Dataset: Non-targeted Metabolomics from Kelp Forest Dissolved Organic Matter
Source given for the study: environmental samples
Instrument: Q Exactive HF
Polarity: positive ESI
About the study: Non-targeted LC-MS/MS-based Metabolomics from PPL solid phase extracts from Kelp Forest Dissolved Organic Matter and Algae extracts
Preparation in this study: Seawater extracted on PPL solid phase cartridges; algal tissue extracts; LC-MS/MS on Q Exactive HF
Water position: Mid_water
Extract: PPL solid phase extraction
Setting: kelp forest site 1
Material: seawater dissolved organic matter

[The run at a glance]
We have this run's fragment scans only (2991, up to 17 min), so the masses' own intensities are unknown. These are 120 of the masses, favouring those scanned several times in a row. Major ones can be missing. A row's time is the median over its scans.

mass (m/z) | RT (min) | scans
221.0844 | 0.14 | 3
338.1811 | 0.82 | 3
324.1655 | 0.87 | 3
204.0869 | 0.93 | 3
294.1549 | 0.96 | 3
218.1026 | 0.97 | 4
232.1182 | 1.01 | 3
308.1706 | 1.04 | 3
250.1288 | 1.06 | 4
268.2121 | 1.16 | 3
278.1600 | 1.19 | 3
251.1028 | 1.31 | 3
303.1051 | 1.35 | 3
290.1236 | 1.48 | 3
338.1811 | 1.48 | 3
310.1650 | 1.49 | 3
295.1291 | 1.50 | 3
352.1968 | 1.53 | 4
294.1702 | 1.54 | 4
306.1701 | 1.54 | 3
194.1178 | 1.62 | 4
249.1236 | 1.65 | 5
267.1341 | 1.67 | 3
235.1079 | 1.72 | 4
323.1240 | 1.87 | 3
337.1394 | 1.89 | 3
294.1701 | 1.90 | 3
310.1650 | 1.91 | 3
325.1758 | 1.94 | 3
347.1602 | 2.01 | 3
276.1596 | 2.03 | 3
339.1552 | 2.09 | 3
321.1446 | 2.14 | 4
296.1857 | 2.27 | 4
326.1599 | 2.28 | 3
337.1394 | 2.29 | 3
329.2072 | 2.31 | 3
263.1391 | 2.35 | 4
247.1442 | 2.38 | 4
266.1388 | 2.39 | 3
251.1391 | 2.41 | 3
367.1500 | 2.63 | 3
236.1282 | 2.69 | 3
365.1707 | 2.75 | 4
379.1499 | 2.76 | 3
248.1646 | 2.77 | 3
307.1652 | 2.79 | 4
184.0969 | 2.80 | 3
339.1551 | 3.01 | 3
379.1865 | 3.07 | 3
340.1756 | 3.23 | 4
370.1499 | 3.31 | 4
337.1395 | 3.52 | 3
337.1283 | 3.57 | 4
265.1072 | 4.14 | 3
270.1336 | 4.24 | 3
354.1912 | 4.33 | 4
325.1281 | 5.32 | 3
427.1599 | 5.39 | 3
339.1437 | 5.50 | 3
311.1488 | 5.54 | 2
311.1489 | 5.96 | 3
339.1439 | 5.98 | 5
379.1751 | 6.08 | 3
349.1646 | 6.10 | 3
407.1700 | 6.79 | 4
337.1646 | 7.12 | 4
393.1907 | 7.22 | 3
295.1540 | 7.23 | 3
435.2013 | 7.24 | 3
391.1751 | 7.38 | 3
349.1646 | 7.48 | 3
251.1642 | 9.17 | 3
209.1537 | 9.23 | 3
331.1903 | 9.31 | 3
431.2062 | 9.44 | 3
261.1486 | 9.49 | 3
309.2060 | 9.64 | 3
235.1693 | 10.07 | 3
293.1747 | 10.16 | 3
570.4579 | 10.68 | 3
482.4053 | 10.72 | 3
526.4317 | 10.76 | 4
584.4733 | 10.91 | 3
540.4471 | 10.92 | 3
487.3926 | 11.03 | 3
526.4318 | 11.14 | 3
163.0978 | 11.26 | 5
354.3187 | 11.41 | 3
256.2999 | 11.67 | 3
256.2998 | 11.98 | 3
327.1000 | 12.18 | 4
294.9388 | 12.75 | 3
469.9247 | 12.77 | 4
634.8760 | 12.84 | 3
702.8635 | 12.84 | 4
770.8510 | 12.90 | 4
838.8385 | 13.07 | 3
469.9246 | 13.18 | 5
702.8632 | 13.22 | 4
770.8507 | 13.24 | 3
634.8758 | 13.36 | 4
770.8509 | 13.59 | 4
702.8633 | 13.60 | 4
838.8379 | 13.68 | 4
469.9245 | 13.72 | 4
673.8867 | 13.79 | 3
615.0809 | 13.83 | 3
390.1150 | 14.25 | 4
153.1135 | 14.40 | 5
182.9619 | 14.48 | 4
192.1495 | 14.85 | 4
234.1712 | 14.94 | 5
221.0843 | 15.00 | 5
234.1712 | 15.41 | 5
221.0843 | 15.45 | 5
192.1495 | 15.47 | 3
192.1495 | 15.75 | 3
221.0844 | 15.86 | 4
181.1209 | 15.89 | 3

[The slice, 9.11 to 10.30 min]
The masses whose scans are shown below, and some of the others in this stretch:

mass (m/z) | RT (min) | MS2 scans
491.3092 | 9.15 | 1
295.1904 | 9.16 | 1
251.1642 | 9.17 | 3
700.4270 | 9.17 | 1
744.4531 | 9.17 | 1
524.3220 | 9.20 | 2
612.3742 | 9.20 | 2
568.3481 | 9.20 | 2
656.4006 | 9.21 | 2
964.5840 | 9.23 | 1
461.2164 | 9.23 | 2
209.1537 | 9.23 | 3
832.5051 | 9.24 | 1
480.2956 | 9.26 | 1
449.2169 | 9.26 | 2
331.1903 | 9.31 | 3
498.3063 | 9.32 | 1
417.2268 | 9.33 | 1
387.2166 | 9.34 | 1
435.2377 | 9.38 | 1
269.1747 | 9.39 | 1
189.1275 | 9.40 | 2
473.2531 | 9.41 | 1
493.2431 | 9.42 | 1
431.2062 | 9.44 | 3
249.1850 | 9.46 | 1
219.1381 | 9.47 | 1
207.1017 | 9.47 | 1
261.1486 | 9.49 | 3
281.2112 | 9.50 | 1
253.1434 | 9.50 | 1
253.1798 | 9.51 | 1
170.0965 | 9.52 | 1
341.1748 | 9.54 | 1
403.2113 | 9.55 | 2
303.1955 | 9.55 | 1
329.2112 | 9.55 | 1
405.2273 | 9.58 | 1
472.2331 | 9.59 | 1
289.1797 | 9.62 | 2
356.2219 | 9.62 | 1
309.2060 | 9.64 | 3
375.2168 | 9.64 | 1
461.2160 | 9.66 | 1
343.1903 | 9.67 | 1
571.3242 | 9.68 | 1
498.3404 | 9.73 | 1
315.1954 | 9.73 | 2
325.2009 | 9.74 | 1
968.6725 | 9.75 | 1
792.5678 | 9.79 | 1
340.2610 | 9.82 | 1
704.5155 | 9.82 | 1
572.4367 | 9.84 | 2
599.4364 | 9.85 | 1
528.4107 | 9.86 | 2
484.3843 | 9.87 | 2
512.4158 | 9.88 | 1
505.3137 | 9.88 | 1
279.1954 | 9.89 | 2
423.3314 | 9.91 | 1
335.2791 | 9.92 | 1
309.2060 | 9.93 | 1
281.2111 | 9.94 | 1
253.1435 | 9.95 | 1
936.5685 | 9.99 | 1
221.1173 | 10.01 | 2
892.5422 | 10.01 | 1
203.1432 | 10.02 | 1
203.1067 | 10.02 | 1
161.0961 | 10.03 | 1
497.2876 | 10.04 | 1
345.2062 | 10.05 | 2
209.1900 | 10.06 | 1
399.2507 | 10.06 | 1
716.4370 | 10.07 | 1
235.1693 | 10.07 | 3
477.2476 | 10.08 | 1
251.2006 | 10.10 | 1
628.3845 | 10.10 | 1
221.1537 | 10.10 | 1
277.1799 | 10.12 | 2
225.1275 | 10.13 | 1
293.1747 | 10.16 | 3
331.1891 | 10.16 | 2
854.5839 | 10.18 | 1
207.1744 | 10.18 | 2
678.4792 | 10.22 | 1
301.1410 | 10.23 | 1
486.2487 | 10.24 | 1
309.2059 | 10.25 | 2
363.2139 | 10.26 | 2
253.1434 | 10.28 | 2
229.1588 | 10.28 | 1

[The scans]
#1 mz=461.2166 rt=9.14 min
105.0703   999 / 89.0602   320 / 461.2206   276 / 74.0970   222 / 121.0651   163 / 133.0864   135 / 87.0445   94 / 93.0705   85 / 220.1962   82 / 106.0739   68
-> Best ion formula, uncertain: C25H33O8+. Confidence 0.72.
Peak assignments:
- 461.2206 = precursor
- 133.0864 = C6H13O3+
- 121.0651 = C8H9O+
- 105.0703 = C8H9+
- 93.0705 = C7H9+
- 89.0602 = C4H9O2+
- 87.0445 = C4H7O2+

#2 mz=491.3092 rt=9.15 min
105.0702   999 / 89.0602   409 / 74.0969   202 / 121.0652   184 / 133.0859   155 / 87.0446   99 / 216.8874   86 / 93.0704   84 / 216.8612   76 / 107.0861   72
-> By mass alone: 133.0859 C6H13O3+, 121.0652 C8H9O+, 107.0861 C8H11+, 105.0702 C8H9+, 93.0704 C7H9+, 89.0602 C4H9O2+, 87.0446 C4H7O2+, 74.0969 C4H12N+. Possible markers: 133.0859 (polyethylene glycol unit), 89.0602 (polyethylene glycol unit). Formula candidates: C25H44N2NaO6+ 0.13.

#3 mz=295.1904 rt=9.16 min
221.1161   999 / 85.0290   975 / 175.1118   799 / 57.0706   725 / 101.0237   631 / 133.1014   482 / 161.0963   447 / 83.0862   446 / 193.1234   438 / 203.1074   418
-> The ion is C17H27O4+. Confidence 1.00.
Peak assignments:
- 193.1234 = C12H17O2+ (C5H10O2 lost)
- 175.1118 = C12H15O+ (C5H12O3 lost)
- 161.0963 = C11H13O+ (C6H14O3 lost)
- 133.1014 = C10H13+ (C7H14O4 lost)
- 101.0237 = C4H5O3+ (C13H22O lost)
- 85.0290 = C4H5O2+
- 83.0862 = C6H11+
- 57.0706 = C4H9+

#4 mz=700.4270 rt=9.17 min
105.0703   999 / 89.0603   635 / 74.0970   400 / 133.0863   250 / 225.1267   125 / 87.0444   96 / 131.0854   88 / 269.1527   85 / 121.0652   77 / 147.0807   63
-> Best ion formula, uncertain: C36H62NO12+. Confidence 0.82.
Peak assignments:
- 147.0807 = C10H11O+
- 133.0863 = C6H13O3+
- 131.0854 = C10H11+
- 121.0652 = C8H9O+
- 105.0703 = C8H9+
- 89.0603 = C4H9O2+
- 87.0444 = C4H7O2+

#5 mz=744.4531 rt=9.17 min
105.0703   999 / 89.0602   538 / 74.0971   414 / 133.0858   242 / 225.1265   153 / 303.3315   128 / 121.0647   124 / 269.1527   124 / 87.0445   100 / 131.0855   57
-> Best ion formula, uncertain: C38H66NO13+. Confidence 0.89.
Peak assignments:
- 133.0858 = C6H13O3+
- 131.0855 = C10H11+
- 121.0647 = C8H9O+
- 105.0703 = C8H9+
- 89.0602 = C4H9O2+
- 87.0445 = C4H7O2+

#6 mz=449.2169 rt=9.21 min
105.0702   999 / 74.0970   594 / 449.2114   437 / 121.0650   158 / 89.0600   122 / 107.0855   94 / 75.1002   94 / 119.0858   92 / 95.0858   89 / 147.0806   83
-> Best ion formula, uncertain: C24H33O8+. Confidence 0.86.
Possible structures for C24H32O8 [M+H]+ (probability):
- CCOC(=O)OC1(C(=O)OCO)CCC2C3CCC4=CC(=O)C=CC4(C)C3C(O)CC21C 10%
- none of these 90%
Peak assignments:
- 147.0806 = C10H11O+
- 121.0650 = C8H9O+
- 119.0858 = C9H11+
- 107.0855 = C8H11+
- 105.0702 = C8H9+
- 95.0858 = C7H11+
- 89.0600 = C4H9O2+

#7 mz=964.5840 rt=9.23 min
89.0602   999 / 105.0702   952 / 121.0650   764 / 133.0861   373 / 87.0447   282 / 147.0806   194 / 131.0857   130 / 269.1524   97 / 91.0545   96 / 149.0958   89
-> Best ion formula, uncertain: C48H86NO18+. Confidence 0.68.
Peak assignments:
- 149.0958 = C10H13O+
- 147.0806 = C10H11O+
- 133.0861 = C6H13O3+
- 131.0857 = C10H11+
- 121.0650 = C8H9O+
- 105.0702 = C8H9+
- 91.0545 = C7H7+
- 89.0602 = C4H9O2+
- 87.0447 = C4H7O2+

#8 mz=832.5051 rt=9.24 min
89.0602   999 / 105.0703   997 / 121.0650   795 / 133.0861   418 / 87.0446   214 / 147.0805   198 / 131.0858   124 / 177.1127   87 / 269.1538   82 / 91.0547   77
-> Likely formula C42H70O15 ([M+NH4]+, ion C42H74NO15+). Confidence 0.82.
Peak assignments:
- 269.1538 = C18H21O2+
- 177.1127 = C8H17O4+
- 147.0805 = C10H11O+
- 133.0861 = C6H13O3+
- 131.0858 = C10H11+
- 121.0650 = C8H9O+
- 105.0703 = C8H9+
- 91.0547 = C7H7+
- 89.0602 = C4H9O2+
- 87.0446 = C4H7O2+

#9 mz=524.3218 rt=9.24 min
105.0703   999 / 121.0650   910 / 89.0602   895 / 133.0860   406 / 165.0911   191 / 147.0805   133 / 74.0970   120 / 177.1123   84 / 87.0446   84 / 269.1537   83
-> Best ion formula, uncertain: C28H46NO8+. Confidence 0.57.
Peak assignments:
- 269.1537 = C18H21O2+
- 165.0911 = C10H13O2+
- 147.0805 = C10H11O+
- 121.0650 = C8H9O+
- 105.0703 = C8H9+
- 87.0446 = C4H7O2+

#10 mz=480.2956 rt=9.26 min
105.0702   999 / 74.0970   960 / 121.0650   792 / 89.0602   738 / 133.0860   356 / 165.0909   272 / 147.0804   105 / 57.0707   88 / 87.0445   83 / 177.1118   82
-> The ion is C26H42NO7+. A better scan would help confirm this. Confidence 0.91.
Peak assignments:
- 165.0909 = C10H13O2+
- 147.0804 = C10H11O+
- 121.0650 = C8H9O+
- 105.0702 = C8H9+
- 87.0445 = C4H7O2+
- 57.0707 = C4H9+

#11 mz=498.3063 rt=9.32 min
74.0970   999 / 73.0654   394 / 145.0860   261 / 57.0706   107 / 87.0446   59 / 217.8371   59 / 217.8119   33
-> Best ion formula, uncertain: C26H44NO8+. This ion alone may not settle the call. Confidence 0.86.
Peak assignments:
- 145.0860 = C7H13O3+
- 87.0446 = C4H7O2+
- 74.0970 = C4H12N+
- 73.0654 = C4H9O+
- 57.0706 = C4H9+

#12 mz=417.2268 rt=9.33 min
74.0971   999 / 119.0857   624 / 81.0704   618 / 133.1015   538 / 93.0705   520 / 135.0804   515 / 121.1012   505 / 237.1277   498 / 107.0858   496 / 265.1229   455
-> Likely formula C24H32O6 ([M+H]+, ion C24H33O6+). Confidence 0.77.
Possible structures for C24H32O6 [M+H]+ (probability):
- Bufarenogin, CC12CCC(O)CC1CCC1C2C(=O)C(O)C2(C)C(c3ccc(=O)oc3)CCC12O 16%
- none of these 84%
Peak assignments:
- 237.1277 = C17H17O+ (C7H16O5 lost)
- 135.0804 = C9H11O+
- 133.1015 = C10H13+
- 121.1012 = C9H13+
- 119.0857 = C9H11+
- 107.0858 = C8H11+
- 93.0705 = C7H9+
- 81.0704 = C6H9+

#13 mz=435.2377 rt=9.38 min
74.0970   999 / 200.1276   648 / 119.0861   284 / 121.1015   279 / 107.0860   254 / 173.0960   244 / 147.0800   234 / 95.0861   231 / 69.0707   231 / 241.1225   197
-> Best ion formula, uncertain: C24H35O7+. Confidence 0.59.
Peak assignments:
- 241.1225 = C16H17O2+ (C8H18O5 lost)
- 173.0960 = C12H13O+
- 147.0800 = C10H11O+
- 121.1015 = C9H13+
- 119.0861 = C9H11+
- 107.0860 = C8H11+
- 95.0861 = C7H11+
- 69.0707 = C5H9+

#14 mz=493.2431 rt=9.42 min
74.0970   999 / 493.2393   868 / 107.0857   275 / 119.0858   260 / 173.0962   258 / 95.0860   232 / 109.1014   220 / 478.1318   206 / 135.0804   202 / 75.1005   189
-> By mass alone: 135.0804 C9H11O+, 119.0858 C9H11+, 109.1014 C8H13+, 107.0857 C8H11+, 95.0860 C7H11+, 74.0970 C4H12N+.

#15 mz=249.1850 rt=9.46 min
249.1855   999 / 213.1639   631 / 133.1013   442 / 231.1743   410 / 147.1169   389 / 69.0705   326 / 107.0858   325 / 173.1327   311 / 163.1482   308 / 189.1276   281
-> The ion is C16H25O2+. Confidence 1.00.
Peak assignments:
- 249.1855 = precursor
- 231.1743 = C16H23O+ (H2O lost)
- 213.1639 = C16H21+ (2 H2O lost)
- 189.1276 = C13H17O+ (C3H8O lost)
- 173.1327 = C13H17+ (C3H8O2 lost)
- 163.1482 = C12H19+ (C4H6O2 lost)
- 147.1169 = C11H15+ (C5H10O2 lost)
- 133.1013 = C10H13+ (C6H12O2 lost)
- 107.0858 = C8H11+ (C8H14O2 lost)
- 69.0705 = C5H9+ (C11H16O2 lost)

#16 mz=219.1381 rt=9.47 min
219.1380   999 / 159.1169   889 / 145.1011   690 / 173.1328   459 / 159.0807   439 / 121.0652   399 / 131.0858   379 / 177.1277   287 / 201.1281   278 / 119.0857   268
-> The ion is C14H19O2+. Confidence 1.00.
Peak assignments:
- 219.1380 = precursor
- 201.1281 = C14H17O+ (H2O lost)
- 177.1277 = C12H17O+ (C2H2O lost)
- 173.1328 = C13H17+ (CH2O2 lost)
- 159.1169 = C12H15+ (C2H4O2 lost)
- 159.0807 = C11H11O+ (C3H8O lost)
- 145.1011 = C11H13+ (C3H6O2 lost)
- 131.0858 = C10H11+ (C4H8O2 lost)
- 121.0652 = C8H9O+ (C6H10O lost)
- 119.0857 = C9H11+ (C5H8O2 lost)

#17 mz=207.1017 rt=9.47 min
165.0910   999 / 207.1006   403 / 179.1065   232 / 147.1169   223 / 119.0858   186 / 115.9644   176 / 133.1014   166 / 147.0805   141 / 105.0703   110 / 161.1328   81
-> The ion is C12H15O3+. Confidence 1.00.
Peak assignments:
- 207.1006 = precursor
- 179.1065 = C11H15O2+ (CO lost)
- 165.0910 = C10H13O2+ (C2H2O lost)
- 147.0805 = C10H11O+ (C2H4O2 lost)
- 133.1014 = C10H13+ (C2H2O3 lost)
- 119.0858 = C9H11+ (C3H4O3 lost)
- 105.0703 = C8H9+ (C4H6O3 lost)

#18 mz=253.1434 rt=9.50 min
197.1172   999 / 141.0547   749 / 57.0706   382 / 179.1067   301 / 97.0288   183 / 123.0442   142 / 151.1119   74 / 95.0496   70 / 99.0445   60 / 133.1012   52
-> The ion is C14H21O4+. Confidence 0.94.
Peak assignments:
- 197.1172 = C11H17O3+ (C3H4O lost)
- 179.1067 = C11H15O2+ (C3H6O2 lost)
- 151.1119 = C10H15O+ (C4H6O3 lost)
- 141.0547 = C7H9O3+ (C7H12O lost)
- 133.1012 = C10H13+ (C4H8O4 lost)
- 123.0442 = C7H7O2+ (C7H14O2 lost)
- 99.0445 = C5H7O2+ (C9H14O2 lost)
- 97.0288 = C5H5O2+ (C9H16O2 lost)
- 95.0496 = C6H7O+ (C8H14O3 lost)
- 57.0706 = C4H9+ (C10H12O4 lost)

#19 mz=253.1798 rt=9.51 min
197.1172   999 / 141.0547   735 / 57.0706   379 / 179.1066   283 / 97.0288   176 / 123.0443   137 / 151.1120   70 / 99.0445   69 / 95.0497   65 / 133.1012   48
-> Likely formula C15H24O3 ([M+H]+, ion C15H25O3+). Confidence 0.93.
Possible structures for C15H24O3 [M+H]+ (probability):
- 5,7-ditert-butyl-8-oxabicyclo[3.2.1]octane-3,6-dione, CC(C)(C)C1C(=O)C2(C(C)(C)C)CC(=O)CC1O2 9%
- CC(C)(C)CC(=O)C=CC=CC(=O)OC(C)(C)C (in silico) 4%
- none of these 87%
Peak assignments:
- 197.1172 = C11H17O3+ (C4H8 lost)
- 179.1066 = C11H15O2+ (C4H10O lost)
- 151.1120 = C10H15O+ (C5H10O2 lost)
- 141.0547 = C7H9O3+ (C8H16 lost)
- 133.1012 = C10H13+ (C5H12O3 lost)
- 123.0443 = C7H7O2+ (C8H18O lost)
- 99.0445 = C5H7O2+ (C10H18O lost)
- 97.0288 = C5H5O2+ (C10H20O lost)
- 95.0497 = C6H7O+ (C9H18O2 lost)
- 57.0706 = C4H9+ (C11H16O3 lost)

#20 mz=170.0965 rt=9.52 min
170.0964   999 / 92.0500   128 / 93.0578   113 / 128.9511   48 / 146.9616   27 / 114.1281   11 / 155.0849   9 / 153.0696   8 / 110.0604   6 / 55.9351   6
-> The ion is C12H12N+. Confidence 1.00.
Peak assignments:
- 170.0964 = precursor
- 153.0696 = C12H9+ (NH3 lost)
- 93.0578 = C6H7N+•
- 92.0500 = C6H6N+ (C6H6 lost)

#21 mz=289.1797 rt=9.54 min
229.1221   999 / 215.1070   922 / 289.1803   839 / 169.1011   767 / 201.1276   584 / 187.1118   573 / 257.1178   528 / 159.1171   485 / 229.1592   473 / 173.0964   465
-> The ion is C18H25O3+. Confidence 0.99.
Peak assignments:
- 289.1803 = precursor
- 229.1592 = C16H21O+ (C2H4O2 lost)
- 229.1221 = C15H17O2+ (C3H8O lost)
- 215.1070 = C14H15O2+ (C4H10O lost)
- 201.1276 = C14H17O+ (C4H8O2 lost)
- 187.1118 = C13H15O+ (C5H10O2 lost)
- 173.0964 = C12H13O+ (C6H12O2 lost)
- 169.1011 = C13H13+ (C5H12O3 lost)
- 159.1171 = C12H15+ (C6H10O3 lost)

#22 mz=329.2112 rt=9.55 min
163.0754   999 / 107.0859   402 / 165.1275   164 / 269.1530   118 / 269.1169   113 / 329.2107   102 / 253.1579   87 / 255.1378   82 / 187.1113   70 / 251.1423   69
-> The ion is C21H29O3+. Confidence 1.00.
Peak assignments:
- 329.2107 = precursor
- 255.1378 = C17H19O2+ (C4H10O lost)
- 187.1113 = C13H15O+ (C8H14O2 lost)
- 165.1275 = C11H17O+ (C10H12O2 lost)
- 163.0754 = C10H11O2+ (C11H18O lost)
- 107.0859 = C8H11+

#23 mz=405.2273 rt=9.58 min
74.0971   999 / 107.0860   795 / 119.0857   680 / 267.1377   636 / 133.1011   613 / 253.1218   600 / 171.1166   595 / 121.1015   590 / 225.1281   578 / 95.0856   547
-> Best ion formula, uncertain: C23H33O6+. Confidence 0.86.
Peak assignments:
- 225.1281 = C16H17O+ (C7H16O5 lost)
- 171.1166 = C13H15+
- 133.1011 = C10H13+
- 121.1015 = C9H13+
- 119.0857 = C9H11+
- 107.0860 = C8H11+
- 95.0856 = C7H11+

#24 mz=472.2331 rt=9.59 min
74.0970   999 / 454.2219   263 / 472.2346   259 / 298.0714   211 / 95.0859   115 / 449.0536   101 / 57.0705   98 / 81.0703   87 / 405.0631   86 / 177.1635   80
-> By mass alone: 95.0859 C7H11+, 81.0703 C6H9+, 74.0970 C4H12N+, 57.0705 C4H9+.

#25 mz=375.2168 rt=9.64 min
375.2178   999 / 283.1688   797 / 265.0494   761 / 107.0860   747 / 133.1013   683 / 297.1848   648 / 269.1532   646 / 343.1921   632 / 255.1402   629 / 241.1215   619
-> The ion is C22H31O5+. Confidence 0.98.
Peak assignments:
- 375.2178 = precursor
- 343.1921 = C21H27O4+ (CH4O lost)
- 297.1848 = C20H25O2+ (C2H6O3 lost)
- 133.1013 = C10H13+
- 107.0860 = C8H11+

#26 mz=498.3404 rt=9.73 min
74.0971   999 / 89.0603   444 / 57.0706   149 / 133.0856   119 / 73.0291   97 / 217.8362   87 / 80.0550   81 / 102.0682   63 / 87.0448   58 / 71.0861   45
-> By mass alone: 89.0603 C4H9O2+, 87.0448 C4H7O2+, 74.0971 C4H12N+. Possible markers: 89.0603 (polyethylene glycol unit). Formula candidates: C25H49NNaO7+ 0.22.

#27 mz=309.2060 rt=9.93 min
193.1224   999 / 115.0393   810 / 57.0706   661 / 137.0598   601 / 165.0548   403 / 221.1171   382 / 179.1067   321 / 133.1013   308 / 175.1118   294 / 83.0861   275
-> The ion is C18H29O4+. Confidence 1.00.
Peak assignments:
- 221.1171 = C13H17O3+ (C5H12O lost)
- 193.1224 = C12H17O2+ (C6H12O2 lost)
- 179.1067 = C11H15O2+ (C7H14O2 lost)
- 175.1118 = C12H15O+ (C6H14O3 lost)
- 165.0548 = C9H9O3+ (C9H20O lost)
- 137.0598 = C8H9O2+ (C10H20O2 lost)
- 133.1013 = C10H13+ (C8H16O4 lost)
- 115.0393 = C5H7O3+ (C13H22O lost)
- 83.0861 = C6H11+
- 57.0706 = C4H9+

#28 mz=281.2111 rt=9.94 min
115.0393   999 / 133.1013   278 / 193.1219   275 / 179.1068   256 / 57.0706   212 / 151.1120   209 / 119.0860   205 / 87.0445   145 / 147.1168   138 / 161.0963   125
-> The ion is C17H29O3+. Confidence 0.96.
Peak assignments:
- 193.1219 = C12H17O2+ (C5H12O lost)
- 179.1068 = C11H15O2+ (C6H14O lost)
- 151.1120 = C10H15O+ (C7H14O2 lost)
- 147.1168 = C11H15+ (C6H14O3 lost)
- 133.1013 = C10H13+ (C7H16O3 lost)
- 119.0860 = C9H11+ (C8H18O3 lost)
- 115.0393 = C5H7O3+ (C12H22 lost)
- 87.0445 = C4H7O2+ (C13H22O lost)
- 57.0706 = C4H9+

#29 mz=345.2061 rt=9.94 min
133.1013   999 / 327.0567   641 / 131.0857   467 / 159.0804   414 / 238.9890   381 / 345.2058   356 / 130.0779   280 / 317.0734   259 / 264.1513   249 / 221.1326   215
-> The ion is C21H29O4+. Confidence 1.00.
Peak assignments:
- 345.2058 = precursor
- 264.1513 = C19H20O+•
- 159.0804 = C11H11O+ (C10H18O3 lost)
- 133.1013 = C10H13+
- 131.0857 = C10H11+
- 130.0779 = C10H10+•

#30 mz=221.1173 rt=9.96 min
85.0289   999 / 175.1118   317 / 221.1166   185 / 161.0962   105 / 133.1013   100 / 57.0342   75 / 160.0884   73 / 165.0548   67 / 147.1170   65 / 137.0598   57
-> The ion is C13H17O3+. Confidence 1.00.
Peak assignments:
- 221.1166 = precursor
- 175.1118 = C12H15O+ (CH2O2 lost)
- 165.0548 = C9H9O3+ (C4H8 lost)
- 161.0962 = C11H13O+ (C2H4O2 lost)
- 147.1170 = C11H15+ (C2H2O3 lost)
- 137.0598 = C8H9O2+ (C5H8O lost)
- 133.1013 = C10H13+ (C3H4O3 lost)
- 85.0289 = C4H5O2+ (C9H12O lost)
- 57.0342 = C3H5O+ (C10H12O2 lost)

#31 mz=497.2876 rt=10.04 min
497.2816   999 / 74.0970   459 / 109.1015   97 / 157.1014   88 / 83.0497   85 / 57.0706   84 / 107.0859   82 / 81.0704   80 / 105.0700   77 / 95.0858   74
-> By mass alone: 157.1014 C12H13+, 109.1015 C8H13+, 107.0859 C8H11+, 105.0700 C8H9+, 95.0858 C7H11+, 83.0497 C5H7O+, 81.0704 C6H9+, 74.0970 C4H12N+.

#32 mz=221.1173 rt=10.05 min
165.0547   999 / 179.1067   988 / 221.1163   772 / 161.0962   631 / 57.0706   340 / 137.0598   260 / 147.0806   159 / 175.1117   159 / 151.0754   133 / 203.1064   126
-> Level 3: C13H16O3 | [M+H]+ | COc1cccc(C(=O)OCC=C(C)C)c1 or isomer Alternative with the same formula: CC(C)=CCOC(=O)Cc1ccc(O)cc1.
Peak assignments:
- 221.1163 = precursor
- 203.1064 = C13H15O2+ (H2O lost)
- 179.1067 = C11H15O2+ (C2H2O lost)
- 175.1117 = C12H15O+ (CH2O2 lost)
- 165.0547 = C9H9O3+ (C4H8 lost)
- 161.0962 = C11H13O+ (C2H4O2 lost)
- 151.0754 = C9H11O2+ (C4H6O lost)
- 147.0806 = C10H11O+ (C3H6O2 lost)
- 137.0598 = C8H9O2+ (C5H8O lost)

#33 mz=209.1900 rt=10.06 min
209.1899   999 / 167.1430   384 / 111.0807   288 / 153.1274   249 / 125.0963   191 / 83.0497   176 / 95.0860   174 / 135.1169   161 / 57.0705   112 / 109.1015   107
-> The ion is C14H25O+. Confidence 1.00.
Peak assignments:
- 209.1899 = precursor
- 167.1430 = C11H19O+ (C3H6 lost)
- 153.1274 = C10H17O+ (C4H8 lost)
- 135.1169 = C10H15+ (C4H10O lost)
- 125.0963 = C8H13O+ (C6H12 lost)
- 111.0807 = C7H11O+ (C7H14 lost)
- 109.1015 = C8H13+ (C6H12O lost)
- 95.0860 = C7H11+ (C7H14O lost)
- 83.0497 = C5H7O+ (C9H18 lost)
- 57.0705 = C4H9+ (C10H16O lost)

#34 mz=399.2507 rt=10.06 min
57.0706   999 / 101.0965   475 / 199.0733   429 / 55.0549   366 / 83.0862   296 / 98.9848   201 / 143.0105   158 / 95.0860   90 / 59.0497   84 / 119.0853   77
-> [M+H]+ of C18H39O7P: Tri(butoxyethyl)phosphate, CCCCOCCOP(=O)(OCCOCCCC)OCCOCCCC. Confidence 0.92. Likely class: Organic phosphoric acids and derivatives.
Possible structures for C18H39O7P [M+H]+ (probability):
- Tri(butoxyethyl)phosphate, CCCCOCCOP(=O)(OCCOCCCC)OCCOCCCC 92%
- none of these 8%
Peak assignments:
- 199.0733 = C6H16O5P+
- 143.0105 = C2H8O5P+
- 119.0853 = C9H11+
- 101.0965 = C6H13O+ (*CCOCCCC)
- 98.9848 = H4O4P+
- 95.0860 = C7H11+
- 83.0862 = C6H11+
- 59.0497 = C3H7O+
- 57.0706 = C4H9+ (*CCCC)
- 55.0549 = C4H7+

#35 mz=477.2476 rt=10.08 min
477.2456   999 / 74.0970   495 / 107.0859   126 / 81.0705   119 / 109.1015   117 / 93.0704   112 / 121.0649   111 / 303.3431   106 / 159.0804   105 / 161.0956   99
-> By mass alone: 159.0804 C11H11O+, 121.0649 C8H9O+, 109.1015 C8H13+, 107.0859 C8H11+, 93.0704 C7H9+, 81.0705 C6H9+, 74.0970 C4H12N+.

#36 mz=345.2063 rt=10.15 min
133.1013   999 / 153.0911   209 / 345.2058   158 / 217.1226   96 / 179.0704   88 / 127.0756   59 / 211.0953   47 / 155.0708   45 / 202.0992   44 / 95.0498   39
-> The ion is C21H29O4+. Confidence 1.00.
Peak assignments:
- 345.2058 = precursor
- 217.1226 = C14H17O2+ (C7H12O2 lost)
- 179.0704 = C10H11O3+ (C11H18O lost)
- 155.0708 = C8H11O3+ (C13H18O lost)
- 153.0911 = C9H13O2+ (C12H16O2 lost)
- 133.1013 = C10H13+
- 127.0756 = C7H11O2+

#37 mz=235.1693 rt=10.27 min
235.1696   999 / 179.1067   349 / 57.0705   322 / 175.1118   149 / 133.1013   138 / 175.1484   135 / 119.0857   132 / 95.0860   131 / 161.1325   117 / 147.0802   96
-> The ion is C15H23O2+. Confidence 1.00.
Possible structures for C15H22O2 [M+H]+ (probability):
- 3,5-Ditert-butyl-4-hydroxybenzaldehyde, CC(C)(C)c1cc(C=O)cc(C(C)(C)C)c1O 14%
- none of these 86%
Peak assignments:
- 235.1696 = precursor
- 179.1067 = C11H15O2+ (C4H8 lost)
- 175.1484 = C13H19+ (C2H4O2 lost)
- 175.1118 = C12H15O+ (C3H8O lost)
- 161.1325 = C12H17+ (C3H6O2 lost)
- 147.0802 = C10H11O+ (C5H12O lost)
- 133.1013 = C10H13+ (C5H10O2 lost)
- 119.0857 = C9H11+ (C6H12O2 lost)
- 95.0860 = C7H11+ (C8H12O2 lost)
- 57.0705 = C4H9+ (C11H14O2 lost)

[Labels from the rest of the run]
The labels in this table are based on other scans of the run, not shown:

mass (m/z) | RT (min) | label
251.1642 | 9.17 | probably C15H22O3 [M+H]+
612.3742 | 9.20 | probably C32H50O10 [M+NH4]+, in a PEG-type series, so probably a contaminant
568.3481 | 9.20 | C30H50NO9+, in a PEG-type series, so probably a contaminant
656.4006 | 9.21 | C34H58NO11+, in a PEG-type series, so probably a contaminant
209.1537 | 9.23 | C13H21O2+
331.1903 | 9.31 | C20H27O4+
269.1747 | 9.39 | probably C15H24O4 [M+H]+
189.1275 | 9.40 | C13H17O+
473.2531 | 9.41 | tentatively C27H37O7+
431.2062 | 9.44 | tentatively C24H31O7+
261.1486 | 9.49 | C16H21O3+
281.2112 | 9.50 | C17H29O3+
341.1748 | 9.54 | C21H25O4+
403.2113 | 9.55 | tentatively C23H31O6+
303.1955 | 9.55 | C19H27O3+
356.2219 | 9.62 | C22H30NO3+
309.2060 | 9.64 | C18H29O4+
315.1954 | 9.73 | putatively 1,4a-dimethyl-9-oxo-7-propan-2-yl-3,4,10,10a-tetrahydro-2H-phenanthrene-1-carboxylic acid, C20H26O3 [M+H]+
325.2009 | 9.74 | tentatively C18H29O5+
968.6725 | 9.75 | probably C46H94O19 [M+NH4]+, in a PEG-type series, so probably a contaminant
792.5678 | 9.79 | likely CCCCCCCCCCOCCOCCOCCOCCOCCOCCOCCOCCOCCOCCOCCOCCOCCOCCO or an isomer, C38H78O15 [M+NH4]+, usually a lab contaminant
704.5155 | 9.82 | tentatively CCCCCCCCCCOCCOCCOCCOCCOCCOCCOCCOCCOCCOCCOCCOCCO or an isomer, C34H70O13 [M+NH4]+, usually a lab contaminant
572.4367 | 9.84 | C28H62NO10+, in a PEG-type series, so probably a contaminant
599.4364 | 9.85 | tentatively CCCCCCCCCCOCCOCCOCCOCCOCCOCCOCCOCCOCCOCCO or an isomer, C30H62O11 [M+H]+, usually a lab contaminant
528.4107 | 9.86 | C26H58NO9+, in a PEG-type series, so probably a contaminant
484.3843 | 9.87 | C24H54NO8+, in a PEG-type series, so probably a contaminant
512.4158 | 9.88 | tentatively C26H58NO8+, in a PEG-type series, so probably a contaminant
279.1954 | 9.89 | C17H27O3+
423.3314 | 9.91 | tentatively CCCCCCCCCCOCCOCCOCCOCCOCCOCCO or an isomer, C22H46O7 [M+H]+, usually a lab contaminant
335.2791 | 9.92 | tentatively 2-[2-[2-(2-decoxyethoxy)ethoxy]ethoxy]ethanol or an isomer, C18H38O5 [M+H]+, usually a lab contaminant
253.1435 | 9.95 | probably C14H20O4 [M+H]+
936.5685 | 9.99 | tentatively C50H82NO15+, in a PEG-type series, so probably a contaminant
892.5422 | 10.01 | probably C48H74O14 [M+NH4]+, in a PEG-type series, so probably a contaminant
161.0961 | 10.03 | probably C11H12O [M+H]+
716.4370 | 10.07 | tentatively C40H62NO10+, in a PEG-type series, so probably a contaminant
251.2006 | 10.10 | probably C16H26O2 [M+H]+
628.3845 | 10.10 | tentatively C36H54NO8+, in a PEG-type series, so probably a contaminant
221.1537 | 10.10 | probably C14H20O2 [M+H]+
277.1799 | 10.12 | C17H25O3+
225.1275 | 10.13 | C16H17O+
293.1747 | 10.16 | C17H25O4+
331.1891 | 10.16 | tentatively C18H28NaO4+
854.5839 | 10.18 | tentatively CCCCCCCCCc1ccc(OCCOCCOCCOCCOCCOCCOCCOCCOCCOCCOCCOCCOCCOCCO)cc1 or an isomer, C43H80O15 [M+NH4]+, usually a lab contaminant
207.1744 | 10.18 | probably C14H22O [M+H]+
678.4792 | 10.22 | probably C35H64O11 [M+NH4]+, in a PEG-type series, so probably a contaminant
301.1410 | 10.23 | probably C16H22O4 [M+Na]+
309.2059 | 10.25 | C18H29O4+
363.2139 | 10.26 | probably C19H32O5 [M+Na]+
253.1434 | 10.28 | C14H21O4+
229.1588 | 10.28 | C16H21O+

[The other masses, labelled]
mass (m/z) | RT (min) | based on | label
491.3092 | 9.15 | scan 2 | unassigned
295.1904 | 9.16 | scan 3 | C17H27O4+
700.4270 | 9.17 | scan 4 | tentatively C36H62NO12+, in a PEG-type series, so probably a contaminant
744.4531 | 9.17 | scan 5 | tentatively C38H66NO13+, in a PEG-type series, so probably a contaminant
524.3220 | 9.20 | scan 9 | tentatively C28H46NO8+, in a PEG-type series, so probably a contaminant
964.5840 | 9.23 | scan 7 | tentatively C48H86NO18+
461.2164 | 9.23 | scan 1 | tentatively C25H33O8+
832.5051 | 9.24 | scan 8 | probably C42H70O15 [M+NH4]+
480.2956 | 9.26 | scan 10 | probably C26H42NO7+, in a PEG-type series, so probably a contaminant
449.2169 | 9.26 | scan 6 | tentatively C24H33O8+
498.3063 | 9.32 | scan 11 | tentatively C26H44NO8+
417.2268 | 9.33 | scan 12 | probably C24H32O6 [M+H]+
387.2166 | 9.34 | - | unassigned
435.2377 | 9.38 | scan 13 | tentatively C24H35O7+
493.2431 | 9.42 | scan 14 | unassigned
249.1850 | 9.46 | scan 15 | C16H25O2+
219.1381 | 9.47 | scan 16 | C14H19O2+
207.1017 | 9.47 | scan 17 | C12H15O3+
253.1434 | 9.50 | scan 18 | C14H21O4+
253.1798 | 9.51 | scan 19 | probably C15H24O3 [M+H]+
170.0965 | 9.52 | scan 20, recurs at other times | C12H12N+ (perhaps background, or a peak's tail)
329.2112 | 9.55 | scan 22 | C21H29O3+
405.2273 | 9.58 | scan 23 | tentatively C23H33O6+
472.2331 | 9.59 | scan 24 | unassigned
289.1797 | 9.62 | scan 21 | C18H25O3+
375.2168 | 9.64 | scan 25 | C22H31O5+
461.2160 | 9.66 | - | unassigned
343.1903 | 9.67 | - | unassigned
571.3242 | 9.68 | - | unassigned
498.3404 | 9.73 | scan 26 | unassigned
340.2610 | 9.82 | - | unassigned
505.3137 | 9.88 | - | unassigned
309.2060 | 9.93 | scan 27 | C18H29O4+
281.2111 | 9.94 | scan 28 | C17H29O3+
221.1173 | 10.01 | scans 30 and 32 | tentatively COc1cccc(C(=O)OCC=C(C)C)c1 or an isomer, C13H16O3 [M+H]+
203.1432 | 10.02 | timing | probably [M+H-H2O]+ of the molecule that gives 221.1537 (C14H20O2)
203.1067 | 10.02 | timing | probably [M+H-H2O]+ of the molecule that gives 221.1173 (tentatively COc1cccc(C(=O)OCC=C(C)C)c1 or an isomer)
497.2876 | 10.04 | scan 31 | unassigned
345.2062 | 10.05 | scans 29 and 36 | C21H29O4+
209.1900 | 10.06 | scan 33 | C14H25O+
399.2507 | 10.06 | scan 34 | Tri(butoxyethyl)phosphate, C18H39O7P [M+H]+, usually a lab contaminant
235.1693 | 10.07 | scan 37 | C15H23O2+
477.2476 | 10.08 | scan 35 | unassigned
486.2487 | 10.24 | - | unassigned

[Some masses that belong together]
- At 10.01 min, 2 masses probably come from one molecule, tentatively COc1cccc(C(=O)OCC=C(C)C)c1 or an isomer (C13H16O3): 221.1173 [M+H]+ and 203.1067 [M+H-H2O]+.
- At 10.10 min, 2 masses probably come from one molecule, C14H20O2: 221.1537 [M+H]+ and 203.1432 [M+H-H2O]+.